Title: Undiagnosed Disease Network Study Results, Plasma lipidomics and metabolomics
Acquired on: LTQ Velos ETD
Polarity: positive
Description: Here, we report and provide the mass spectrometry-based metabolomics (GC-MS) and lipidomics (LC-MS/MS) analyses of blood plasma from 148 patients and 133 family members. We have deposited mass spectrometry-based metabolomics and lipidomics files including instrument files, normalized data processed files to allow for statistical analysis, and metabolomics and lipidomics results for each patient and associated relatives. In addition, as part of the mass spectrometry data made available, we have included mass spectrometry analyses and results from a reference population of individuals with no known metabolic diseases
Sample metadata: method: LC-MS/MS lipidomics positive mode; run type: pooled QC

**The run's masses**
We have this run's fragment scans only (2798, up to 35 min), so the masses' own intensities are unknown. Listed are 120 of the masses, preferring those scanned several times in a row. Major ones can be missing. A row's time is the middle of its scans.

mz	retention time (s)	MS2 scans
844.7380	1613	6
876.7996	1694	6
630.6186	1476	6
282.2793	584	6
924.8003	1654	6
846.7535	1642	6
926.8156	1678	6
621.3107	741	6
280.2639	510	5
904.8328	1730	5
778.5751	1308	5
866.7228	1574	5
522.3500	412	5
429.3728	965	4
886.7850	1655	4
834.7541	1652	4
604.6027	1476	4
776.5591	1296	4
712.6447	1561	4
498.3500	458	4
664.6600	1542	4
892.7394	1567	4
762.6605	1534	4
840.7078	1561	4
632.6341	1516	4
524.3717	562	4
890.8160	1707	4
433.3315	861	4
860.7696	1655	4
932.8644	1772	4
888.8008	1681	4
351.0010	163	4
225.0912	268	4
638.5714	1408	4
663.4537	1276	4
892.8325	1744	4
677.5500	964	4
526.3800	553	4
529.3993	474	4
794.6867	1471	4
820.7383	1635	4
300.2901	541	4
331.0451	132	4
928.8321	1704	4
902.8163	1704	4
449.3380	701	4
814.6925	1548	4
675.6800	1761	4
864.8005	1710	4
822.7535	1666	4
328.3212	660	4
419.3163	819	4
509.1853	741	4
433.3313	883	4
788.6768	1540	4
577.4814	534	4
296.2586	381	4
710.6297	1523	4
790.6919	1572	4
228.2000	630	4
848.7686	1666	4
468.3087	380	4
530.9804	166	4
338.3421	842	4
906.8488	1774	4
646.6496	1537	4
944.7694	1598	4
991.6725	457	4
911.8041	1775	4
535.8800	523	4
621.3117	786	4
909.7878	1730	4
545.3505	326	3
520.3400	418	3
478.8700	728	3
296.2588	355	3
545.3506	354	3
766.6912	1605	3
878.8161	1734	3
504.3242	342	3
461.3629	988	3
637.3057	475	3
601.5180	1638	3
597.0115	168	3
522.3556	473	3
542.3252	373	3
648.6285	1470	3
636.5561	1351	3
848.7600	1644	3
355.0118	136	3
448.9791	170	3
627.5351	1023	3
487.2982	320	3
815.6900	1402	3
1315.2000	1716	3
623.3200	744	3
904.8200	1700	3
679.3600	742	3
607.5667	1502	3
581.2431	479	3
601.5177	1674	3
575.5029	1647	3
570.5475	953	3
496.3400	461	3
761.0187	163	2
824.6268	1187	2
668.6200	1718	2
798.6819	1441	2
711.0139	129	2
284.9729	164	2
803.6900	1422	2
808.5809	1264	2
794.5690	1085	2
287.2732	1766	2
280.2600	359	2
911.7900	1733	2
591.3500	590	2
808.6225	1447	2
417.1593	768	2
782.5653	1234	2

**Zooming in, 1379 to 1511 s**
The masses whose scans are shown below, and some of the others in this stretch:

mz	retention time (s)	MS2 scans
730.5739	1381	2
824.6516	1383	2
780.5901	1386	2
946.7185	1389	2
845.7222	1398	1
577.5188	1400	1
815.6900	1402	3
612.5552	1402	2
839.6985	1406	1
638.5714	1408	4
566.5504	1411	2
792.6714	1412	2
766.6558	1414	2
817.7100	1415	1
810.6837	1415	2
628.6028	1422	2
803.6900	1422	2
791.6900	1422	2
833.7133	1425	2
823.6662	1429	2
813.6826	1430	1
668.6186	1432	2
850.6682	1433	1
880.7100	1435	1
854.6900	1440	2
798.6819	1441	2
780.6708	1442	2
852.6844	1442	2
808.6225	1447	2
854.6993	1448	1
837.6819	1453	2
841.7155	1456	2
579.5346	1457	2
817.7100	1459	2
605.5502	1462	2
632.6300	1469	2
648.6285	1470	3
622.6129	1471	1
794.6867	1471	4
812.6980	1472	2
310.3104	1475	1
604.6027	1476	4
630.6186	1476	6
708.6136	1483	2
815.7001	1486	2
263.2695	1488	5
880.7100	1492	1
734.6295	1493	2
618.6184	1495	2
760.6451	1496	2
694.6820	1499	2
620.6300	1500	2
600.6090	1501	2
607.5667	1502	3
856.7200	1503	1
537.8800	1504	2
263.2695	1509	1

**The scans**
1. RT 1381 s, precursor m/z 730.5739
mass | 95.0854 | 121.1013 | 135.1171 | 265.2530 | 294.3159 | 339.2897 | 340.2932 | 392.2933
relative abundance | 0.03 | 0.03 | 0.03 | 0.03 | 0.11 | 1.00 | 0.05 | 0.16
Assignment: Ion formula C41H81NO7P+; adduct and structure open. Confidence 1.00. Likely class: Glycerophospholipids.
Peak formulas, by exact mass: 339.2897: C21H39O3+; 294.3159: C20H40N+

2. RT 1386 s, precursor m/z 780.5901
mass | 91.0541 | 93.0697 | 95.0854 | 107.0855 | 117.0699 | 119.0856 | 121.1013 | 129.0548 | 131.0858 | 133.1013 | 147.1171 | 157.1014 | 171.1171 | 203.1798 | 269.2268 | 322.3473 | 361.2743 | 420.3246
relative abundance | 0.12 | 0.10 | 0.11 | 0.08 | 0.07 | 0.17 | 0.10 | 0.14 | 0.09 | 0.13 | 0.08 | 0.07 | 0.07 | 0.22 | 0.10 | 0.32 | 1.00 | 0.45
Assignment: Ion formula C45H83NO7P+; adduct and structure open. Confidence 1.00. Likely class: Glycerophospholipids.
Peak formulas, by exact mass: 361.2743: C23H37O3+; 322.3473: C22H44N+; 269.2268: C20H29+; 203.1798: C15H23+; 171.1171: C13H15+; 157.1014: C12H13+; 147.1171: C11H15+; 133.1013: C10H13+; 131.0858: C10H11+; 129.0548: C6H9O3+; 121.1013: C9H13+; 119.0856: C9H11+; 117.0699: C9H9+; 107.0855: C8H11+; 95.0854: C7H11+; 93.0697: C7H9+; 91.0541: C7H7+

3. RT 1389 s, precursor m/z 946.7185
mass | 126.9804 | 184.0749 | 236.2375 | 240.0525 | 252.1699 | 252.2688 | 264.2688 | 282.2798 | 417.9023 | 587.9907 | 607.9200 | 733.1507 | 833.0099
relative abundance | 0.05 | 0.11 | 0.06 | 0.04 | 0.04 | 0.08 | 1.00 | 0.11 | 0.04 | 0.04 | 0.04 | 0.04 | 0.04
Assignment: Ion C52H100NO13+, likely [M+H]+ of C52H99NO13; structure open. Confidence 0.97. Likely class: Sphingolipids.
Peak formulas, by exact mass: 282.2798: C18H36NO+; 264.2688: C18H34N+; 252.2688: C17H34N+; 236.2375: C16H30N+; 184.0749: C12H10NO+

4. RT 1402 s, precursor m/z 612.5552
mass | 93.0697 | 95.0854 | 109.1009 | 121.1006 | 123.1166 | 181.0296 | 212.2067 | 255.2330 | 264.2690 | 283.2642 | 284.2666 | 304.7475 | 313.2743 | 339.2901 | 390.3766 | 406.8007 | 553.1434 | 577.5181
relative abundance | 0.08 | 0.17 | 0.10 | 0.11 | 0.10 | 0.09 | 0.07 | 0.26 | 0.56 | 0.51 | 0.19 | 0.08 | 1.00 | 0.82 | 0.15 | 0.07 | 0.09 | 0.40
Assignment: Ion formula C37H74NO5+; adduct and structure open. Confidence 1.00. Likely class: Glycerolipids.
Peak formulas, by exact mass: 577.5181: C37H69O4+; 339.2901: C21H39O3+; 313.2743: C19H37O3+; 283.2642: C18H35O2+; 264.2690: C18H34N+; 255.2330: C16H31O2+; 123.1166: C9H15+; 121.1006: C9H13+; 109.1009: C8H13+; 95.0854: C7H11+; 93.0697: C7H9+

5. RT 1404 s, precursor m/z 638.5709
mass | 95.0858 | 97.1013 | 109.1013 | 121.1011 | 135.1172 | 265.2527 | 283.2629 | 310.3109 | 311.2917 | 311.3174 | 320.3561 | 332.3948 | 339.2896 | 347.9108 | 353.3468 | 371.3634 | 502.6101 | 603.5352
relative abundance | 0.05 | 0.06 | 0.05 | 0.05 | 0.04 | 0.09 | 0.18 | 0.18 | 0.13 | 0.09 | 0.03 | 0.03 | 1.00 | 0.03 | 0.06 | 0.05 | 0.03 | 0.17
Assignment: The fragments point to diacylglycerol: DG 18:1_18:1, C39H72O5, [M+NH4]+.
Peak formulas, by exact mass: 603.5352: C39H71O4+; 339.2896: C21H39O3+; 310.3109: C20H40NO+; 283.2629: C18H35O2+; 265.2527: C18H33O+; 121.1011: C9H13+; 109.1013: C8H13+; 97.1013: C7H13+; 95.0858: C7H11+

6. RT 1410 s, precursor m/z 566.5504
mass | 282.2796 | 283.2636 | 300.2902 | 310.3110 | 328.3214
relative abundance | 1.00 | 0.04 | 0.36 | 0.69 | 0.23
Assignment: Ion C36H72NO3+, likely [M+H]+ of C36H71NO3; structure open. Confidence 0.99. Likely class: Fatty Acyls.
Peak formulas, by exact mass: 328.3214: C20H42NO2+; 310.3110: C20H40NO+; 300.2902: C18H38NO2+; 282.2796: C18H36NO+
Candidates for C36H71NO3 [M+H]+, with the chance of each: N-hexadecanoyl-N-(2-hydroxyethyl)octadecanamide, CCCCCCCCCCCCCCCCCC(=O)N(CCO)C(=O)CCCCCCCCCCCCCCC, p=6%; CCCCCCCCCCCCCCCCCC(=O)NCCOC(=O)CCCCCCCCCCCCCCC (in silico), p=3%; CCCCCCCCCCCCCCCCCC(=O)OCCNC(=O)CCCCCCCCCCCCCCC (in silico), p=3%; not listed, p=88%

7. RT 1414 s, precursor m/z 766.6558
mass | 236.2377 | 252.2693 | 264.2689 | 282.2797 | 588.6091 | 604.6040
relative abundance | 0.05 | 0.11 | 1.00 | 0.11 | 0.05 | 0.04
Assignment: Ion C46H88NO7+, likely [M+H-H2O]+ of C46H89NO8; structure open. Confidence 0.99. Likely class: Sphingolipids.
Peak formulas, by exact mass: 588.6091: C40H78NO+; 282.2797: C18H36NO+; 264.2689: C18H34N+; 252.2693: C17H34N+; 236.2377: C16H30N+

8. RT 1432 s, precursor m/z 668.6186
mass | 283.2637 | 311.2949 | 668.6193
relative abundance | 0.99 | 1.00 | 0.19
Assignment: Ion formula probably C41H82NO5+.
Peak formulas, by exact mass: 668.6193: C41H82NO5+ precursor; 311.2949: C20H39O2+; 283.2637: C18H35O2+

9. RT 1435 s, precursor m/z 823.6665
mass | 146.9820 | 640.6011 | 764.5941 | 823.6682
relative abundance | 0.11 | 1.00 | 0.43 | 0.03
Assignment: Ion C46H93N2NaO6P+, likely [M+Na]+ of C46H93N2O6P; structure open. Confidence 0.92. Likely class: Sphingolipids.
Peak formulas, by exact mass: 823.6682: C46H93N2NaO6P+ precursor; 764.5941: C43H84NNaO6P+; 146.9820: C2H5NaO4P+

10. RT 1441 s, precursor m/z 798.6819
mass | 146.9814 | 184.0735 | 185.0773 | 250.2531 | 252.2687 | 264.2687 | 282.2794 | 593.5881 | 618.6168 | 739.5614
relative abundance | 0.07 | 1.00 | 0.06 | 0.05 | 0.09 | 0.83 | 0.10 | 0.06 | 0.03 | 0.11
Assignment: HexCer 18:1;O2/23:0, C47H91NO8, [M+H]+; hexosylceramide by its class-specific fragments.
Peak formulas, by exact mass: 593.5881: C39H77O3+; 282.2794: C18H36NO+; 264.2687: C18H34N+; 252.2687: C17H34N+; 250.2531: C17H32N+

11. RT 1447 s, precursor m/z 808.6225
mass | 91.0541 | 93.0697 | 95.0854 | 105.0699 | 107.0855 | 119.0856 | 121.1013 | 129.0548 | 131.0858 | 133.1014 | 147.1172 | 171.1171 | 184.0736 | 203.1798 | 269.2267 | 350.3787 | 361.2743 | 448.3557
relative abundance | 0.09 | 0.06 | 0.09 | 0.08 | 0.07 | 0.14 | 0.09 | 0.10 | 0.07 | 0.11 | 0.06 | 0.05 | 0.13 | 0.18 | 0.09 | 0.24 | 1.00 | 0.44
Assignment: Ion formula C47H87NO7P+; adduct and structure open. Confidence 0.99. Likely class: Glycerophospholipids.
Peak formulas, by exact mass: 448.3557: C24H51NO4P+; 361.2743: C23H37O3+; 350.3787: C24H48N+; 269.2267: C20H29+; 203.1798: C15H23+; 184.0736: C5H15NO4P+; 171.1171: C13H15+; 147.1172: C11H15+; 133.1014: C10H13+; 131.0858: C10H11+; 129.0548: C6H9O3+; 121.1013: C9H13+; 119.0856: C9H11+; 107.0855: C8H11+; 105.0699: C8H9+; 95.0854: C7H11+; 93.0697: C7H9+; 91.0541: C7H7+

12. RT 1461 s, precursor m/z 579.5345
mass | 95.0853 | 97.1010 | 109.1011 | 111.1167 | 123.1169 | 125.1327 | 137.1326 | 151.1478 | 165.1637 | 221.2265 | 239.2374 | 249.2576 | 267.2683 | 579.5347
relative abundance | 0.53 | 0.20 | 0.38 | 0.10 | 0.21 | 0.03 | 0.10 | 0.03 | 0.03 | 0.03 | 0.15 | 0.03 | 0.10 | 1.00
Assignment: Ion formula C37H71O4+; adduct and structure open. Confidence 1.00. Likely class: Glycerolipids.
Peak formulas, by exact mass: 579.5347: C37H71O4+ precursor; 267.2683: C18H35O+; 249.2576: C18H33+; 239.2374: C16H31O+; 221.2265: C16H29+; 165.1637: C12H21+; 151.1478: C11H19+; 137.1326: C10H17+; 125.1327: C9H17+; 123.1169: C9H15+; 111.1167: C8H15+; 109.1011: C8H13+; 97.1010: C7H13+; 95.0853: C7H11+

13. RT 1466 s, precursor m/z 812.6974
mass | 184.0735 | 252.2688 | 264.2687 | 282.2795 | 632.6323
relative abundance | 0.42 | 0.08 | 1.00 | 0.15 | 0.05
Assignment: [M+H]+ of HexCer 18:1;O2/24:0, C48H93NO8 (rule-based lipid annotation).
Peak formulas, by exact mass: 632.6323: C42H82NO2+; 282.2795: C18H36NO+; 264.2687: C18H34N+; 252.2688: C17H34N+

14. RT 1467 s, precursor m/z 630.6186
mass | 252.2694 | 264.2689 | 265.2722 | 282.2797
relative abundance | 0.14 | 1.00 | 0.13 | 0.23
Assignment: ceramide; Cer 18:1;O2/24:1; C42H81NO3; [M+H-H2O]+. Double-bond positions are not determined.
Peak formulas, by exact mass: 282.2797: C18H36NO+; 264.2689: C18H34N+; 252.2694: C17H34N+

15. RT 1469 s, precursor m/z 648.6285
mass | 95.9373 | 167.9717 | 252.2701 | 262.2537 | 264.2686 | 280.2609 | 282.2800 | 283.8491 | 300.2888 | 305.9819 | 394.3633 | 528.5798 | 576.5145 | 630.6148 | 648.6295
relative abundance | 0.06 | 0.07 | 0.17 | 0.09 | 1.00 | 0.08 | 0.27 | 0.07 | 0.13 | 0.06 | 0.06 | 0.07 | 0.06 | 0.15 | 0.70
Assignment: [M+H]+ of Cer 18:1;O2/24:1, C42H81NO3 (rule-based lipid annotation).
Peak formulas, by exact mass: 648.6295: C42H82NO3+ precursor; 300.2888: C18H38NO2+; 282.2800: C18H36NO+; 264.2686: C18H34N+; 262.2537: C18H32N+

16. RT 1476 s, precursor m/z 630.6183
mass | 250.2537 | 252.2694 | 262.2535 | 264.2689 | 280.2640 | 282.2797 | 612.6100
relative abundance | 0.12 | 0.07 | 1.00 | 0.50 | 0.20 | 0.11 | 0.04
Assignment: Cer 42:2;O2, C42H81NO3, [M+H-H2O]+; ceramide by its class-specific fragments.
Peak formulas, by exact mass: 612.6100: C42H78NO+; 282.2797: C18H36NO+; 280.2640: C18H34NO+; 264.2689: C18H34N+; 262.2535: C18H32N+; 252.2694: C17H34N+; 250.2537: C17H32N+

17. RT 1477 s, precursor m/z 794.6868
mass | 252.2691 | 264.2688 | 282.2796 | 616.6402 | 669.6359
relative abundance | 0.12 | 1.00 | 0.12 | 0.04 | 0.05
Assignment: Ion C48H92NO7+, likely [M+H-H2O]+ of C48H93NO8; structure open. Confidence 0.98. Likely class: Sphingolipids.
Peak formulas, by exact mass: 616.6402: C42H82NO+; 282.2796: C18H36NO+; 264.2688: C18H34N+; 252.2691: C17H34N+

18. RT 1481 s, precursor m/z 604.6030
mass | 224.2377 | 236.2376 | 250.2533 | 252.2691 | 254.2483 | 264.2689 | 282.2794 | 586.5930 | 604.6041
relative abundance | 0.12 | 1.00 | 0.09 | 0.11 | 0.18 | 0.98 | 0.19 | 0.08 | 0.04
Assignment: Cer 40:1;O2, C40H79NO3, [M+H-H2O]+; ceramide by its class-specific fragments. Sum composition; the individual chains are not resolved.
Peak formulas, by exact mass: 604.6041: C40H78NO2+ precursor; 586.5930: C40H76NO+; 282.2794: C18H36NO+; 264.2689: C18H34N+; 254.2483: C16H32NO+; 252.2691: C17H34N+; 250.2533: C17H32N+; 236.2376: C16H30N+; 224.2377: C15H30N+

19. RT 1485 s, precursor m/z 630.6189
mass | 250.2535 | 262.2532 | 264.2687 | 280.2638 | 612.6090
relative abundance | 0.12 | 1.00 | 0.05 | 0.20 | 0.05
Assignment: Ion formula C42H80NO2+; adduct and structure open. Confidence 1.00. Likely class: Fatty Acyls.
Peak formulas, by exact mass: 612.6090: C42H78NO+; 280.2638: C18H34NO+; 264.2687: C18H34N+; 262.2532: C18H32N+; 250.2535: C17H32N+

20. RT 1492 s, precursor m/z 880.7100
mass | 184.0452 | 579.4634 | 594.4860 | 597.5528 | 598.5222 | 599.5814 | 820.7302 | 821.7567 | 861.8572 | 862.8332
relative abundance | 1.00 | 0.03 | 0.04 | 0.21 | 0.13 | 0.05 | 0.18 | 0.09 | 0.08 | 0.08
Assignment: Ion formula probably C52H99NO7P+. A better scan would help confirm this.

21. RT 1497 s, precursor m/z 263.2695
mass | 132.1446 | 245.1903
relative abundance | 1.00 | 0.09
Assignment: Ion formula probably C14H35N2O2+. A better scan would help confirm this. Much of the strong signal is not assigned to this ion.

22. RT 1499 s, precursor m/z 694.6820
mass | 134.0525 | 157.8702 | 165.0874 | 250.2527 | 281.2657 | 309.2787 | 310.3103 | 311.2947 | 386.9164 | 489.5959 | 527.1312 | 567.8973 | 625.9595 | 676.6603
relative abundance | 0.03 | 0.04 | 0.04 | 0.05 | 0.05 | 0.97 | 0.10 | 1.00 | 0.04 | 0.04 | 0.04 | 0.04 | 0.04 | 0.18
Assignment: Ranked ion formulas (unconfirmed): C43H88N3O3+, score 0.41.

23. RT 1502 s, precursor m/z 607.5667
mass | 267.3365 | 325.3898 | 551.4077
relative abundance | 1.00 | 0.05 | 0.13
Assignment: Ion formula probably C39H75O4+. A better scan would help confirm this.

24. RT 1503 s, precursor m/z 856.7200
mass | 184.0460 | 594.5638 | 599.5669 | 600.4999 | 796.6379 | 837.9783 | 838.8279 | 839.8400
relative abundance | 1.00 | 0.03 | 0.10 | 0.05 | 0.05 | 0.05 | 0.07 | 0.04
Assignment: Ion formula probably C50H99NO7P+. A better scan would help confirm this.

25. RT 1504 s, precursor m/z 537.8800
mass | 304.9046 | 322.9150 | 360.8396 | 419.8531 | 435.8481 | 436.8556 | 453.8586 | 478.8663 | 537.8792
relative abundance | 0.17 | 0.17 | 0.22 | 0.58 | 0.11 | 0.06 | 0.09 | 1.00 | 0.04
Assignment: Likely inorganic or metal-containing ion. Confidence 0.80.

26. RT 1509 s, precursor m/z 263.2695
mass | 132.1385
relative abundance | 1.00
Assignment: Ion formula probably C14H35N2O2+. Confidence 0.74.
Peak formulas, by exact mass: 132.1385: C7H18NO+

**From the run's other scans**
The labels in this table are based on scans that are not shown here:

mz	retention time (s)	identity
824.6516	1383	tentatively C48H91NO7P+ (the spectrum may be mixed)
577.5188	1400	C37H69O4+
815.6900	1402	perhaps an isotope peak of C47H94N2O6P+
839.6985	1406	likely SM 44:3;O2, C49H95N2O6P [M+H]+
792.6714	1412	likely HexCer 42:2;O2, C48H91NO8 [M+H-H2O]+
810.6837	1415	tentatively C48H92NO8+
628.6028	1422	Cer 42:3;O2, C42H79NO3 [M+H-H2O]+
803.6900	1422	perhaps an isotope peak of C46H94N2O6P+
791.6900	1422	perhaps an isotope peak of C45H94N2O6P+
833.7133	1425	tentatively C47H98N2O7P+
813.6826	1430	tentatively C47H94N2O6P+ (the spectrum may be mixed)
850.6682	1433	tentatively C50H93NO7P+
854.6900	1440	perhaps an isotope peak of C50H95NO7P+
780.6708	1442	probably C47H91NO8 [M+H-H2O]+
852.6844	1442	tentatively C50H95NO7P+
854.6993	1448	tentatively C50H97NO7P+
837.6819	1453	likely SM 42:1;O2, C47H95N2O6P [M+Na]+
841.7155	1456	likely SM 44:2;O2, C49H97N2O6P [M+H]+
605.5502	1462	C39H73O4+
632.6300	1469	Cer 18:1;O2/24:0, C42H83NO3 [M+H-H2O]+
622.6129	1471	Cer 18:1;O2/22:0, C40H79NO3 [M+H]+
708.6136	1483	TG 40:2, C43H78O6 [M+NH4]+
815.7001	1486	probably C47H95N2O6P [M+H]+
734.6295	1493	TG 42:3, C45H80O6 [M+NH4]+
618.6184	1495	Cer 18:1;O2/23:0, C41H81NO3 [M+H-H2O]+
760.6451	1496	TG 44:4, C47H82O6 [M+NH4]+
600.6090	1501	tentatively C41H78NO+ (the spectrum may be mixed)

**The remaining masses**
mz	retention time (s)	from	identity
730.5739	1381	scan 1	C41H81NO7P+
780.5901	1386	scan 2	C45H83NO7P+
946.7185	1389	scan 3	probably C52H99NO13 [M+H]+
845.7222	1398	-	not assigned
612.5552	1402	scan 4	C37H74NO5+
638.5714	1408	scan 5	DG 18:1_18:1, C39H72O5 [M+NH4]+
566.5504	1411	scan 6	probably C36H71NO3 [M+H]+
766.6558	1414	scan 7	probably C46H89NO8 [M+H-H2O]+
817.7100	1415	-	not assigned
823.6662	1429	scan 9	probably C46H93N2O6P [M+Na]+
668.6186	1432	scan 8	tentatively C41H82NO5+
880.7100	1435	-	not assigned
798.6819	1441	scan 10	HexCer 18:1;O2/23:0, C47H91NO8 [M+H]+
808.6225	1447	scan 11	C47H87NO7P+
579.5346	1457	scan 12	C37H71O4+
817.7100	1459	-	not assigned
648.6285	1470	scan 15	Cer 18:1;O2/24:1, C42H81NO3 [M+H]+
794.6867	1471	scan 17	probably C48H93NO8 [M+H-H2O]+
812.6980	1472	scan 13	HexCer 18:1;O2/24:0, C48H93NO8 [M+H]+
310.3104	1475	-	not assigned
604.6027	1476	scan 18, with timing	probably [M+H-H2O]+ of the molecule that gives 622.6129 (Cer 18:1;O2/22:0)
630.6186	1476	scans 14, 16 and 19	Cer 18:1;O2/24:1, C42H81NO3 [M+H-H2O]+
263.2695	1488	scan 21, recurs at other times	tentatively C14H35N2O2+ (the spectrum may be mixed) (perhaps background, or a peak's tail)
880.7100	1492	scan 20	tentatively C52H99NO7P+
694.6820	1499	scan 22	not assigned
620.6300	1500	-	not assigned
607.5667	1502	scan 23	tentatively C39H75O4+
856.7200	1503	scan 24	tentatively C50H99NO7P+
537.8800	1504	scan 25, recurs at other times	probably an inorganic or metal-containing ion (perhaps background, or a peak's tail)
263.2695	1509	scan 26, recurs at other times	tentatively C14H35N2O2+ (perhaps background, or a peak's tail)

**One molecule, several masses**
- At 1471 s, 2 masses probably come from one molecule, Cer 18:1;O2/22:0 (C40H79NO3): 622.6129 [M+H]+ and 604.6027 [M+H-H2O]+.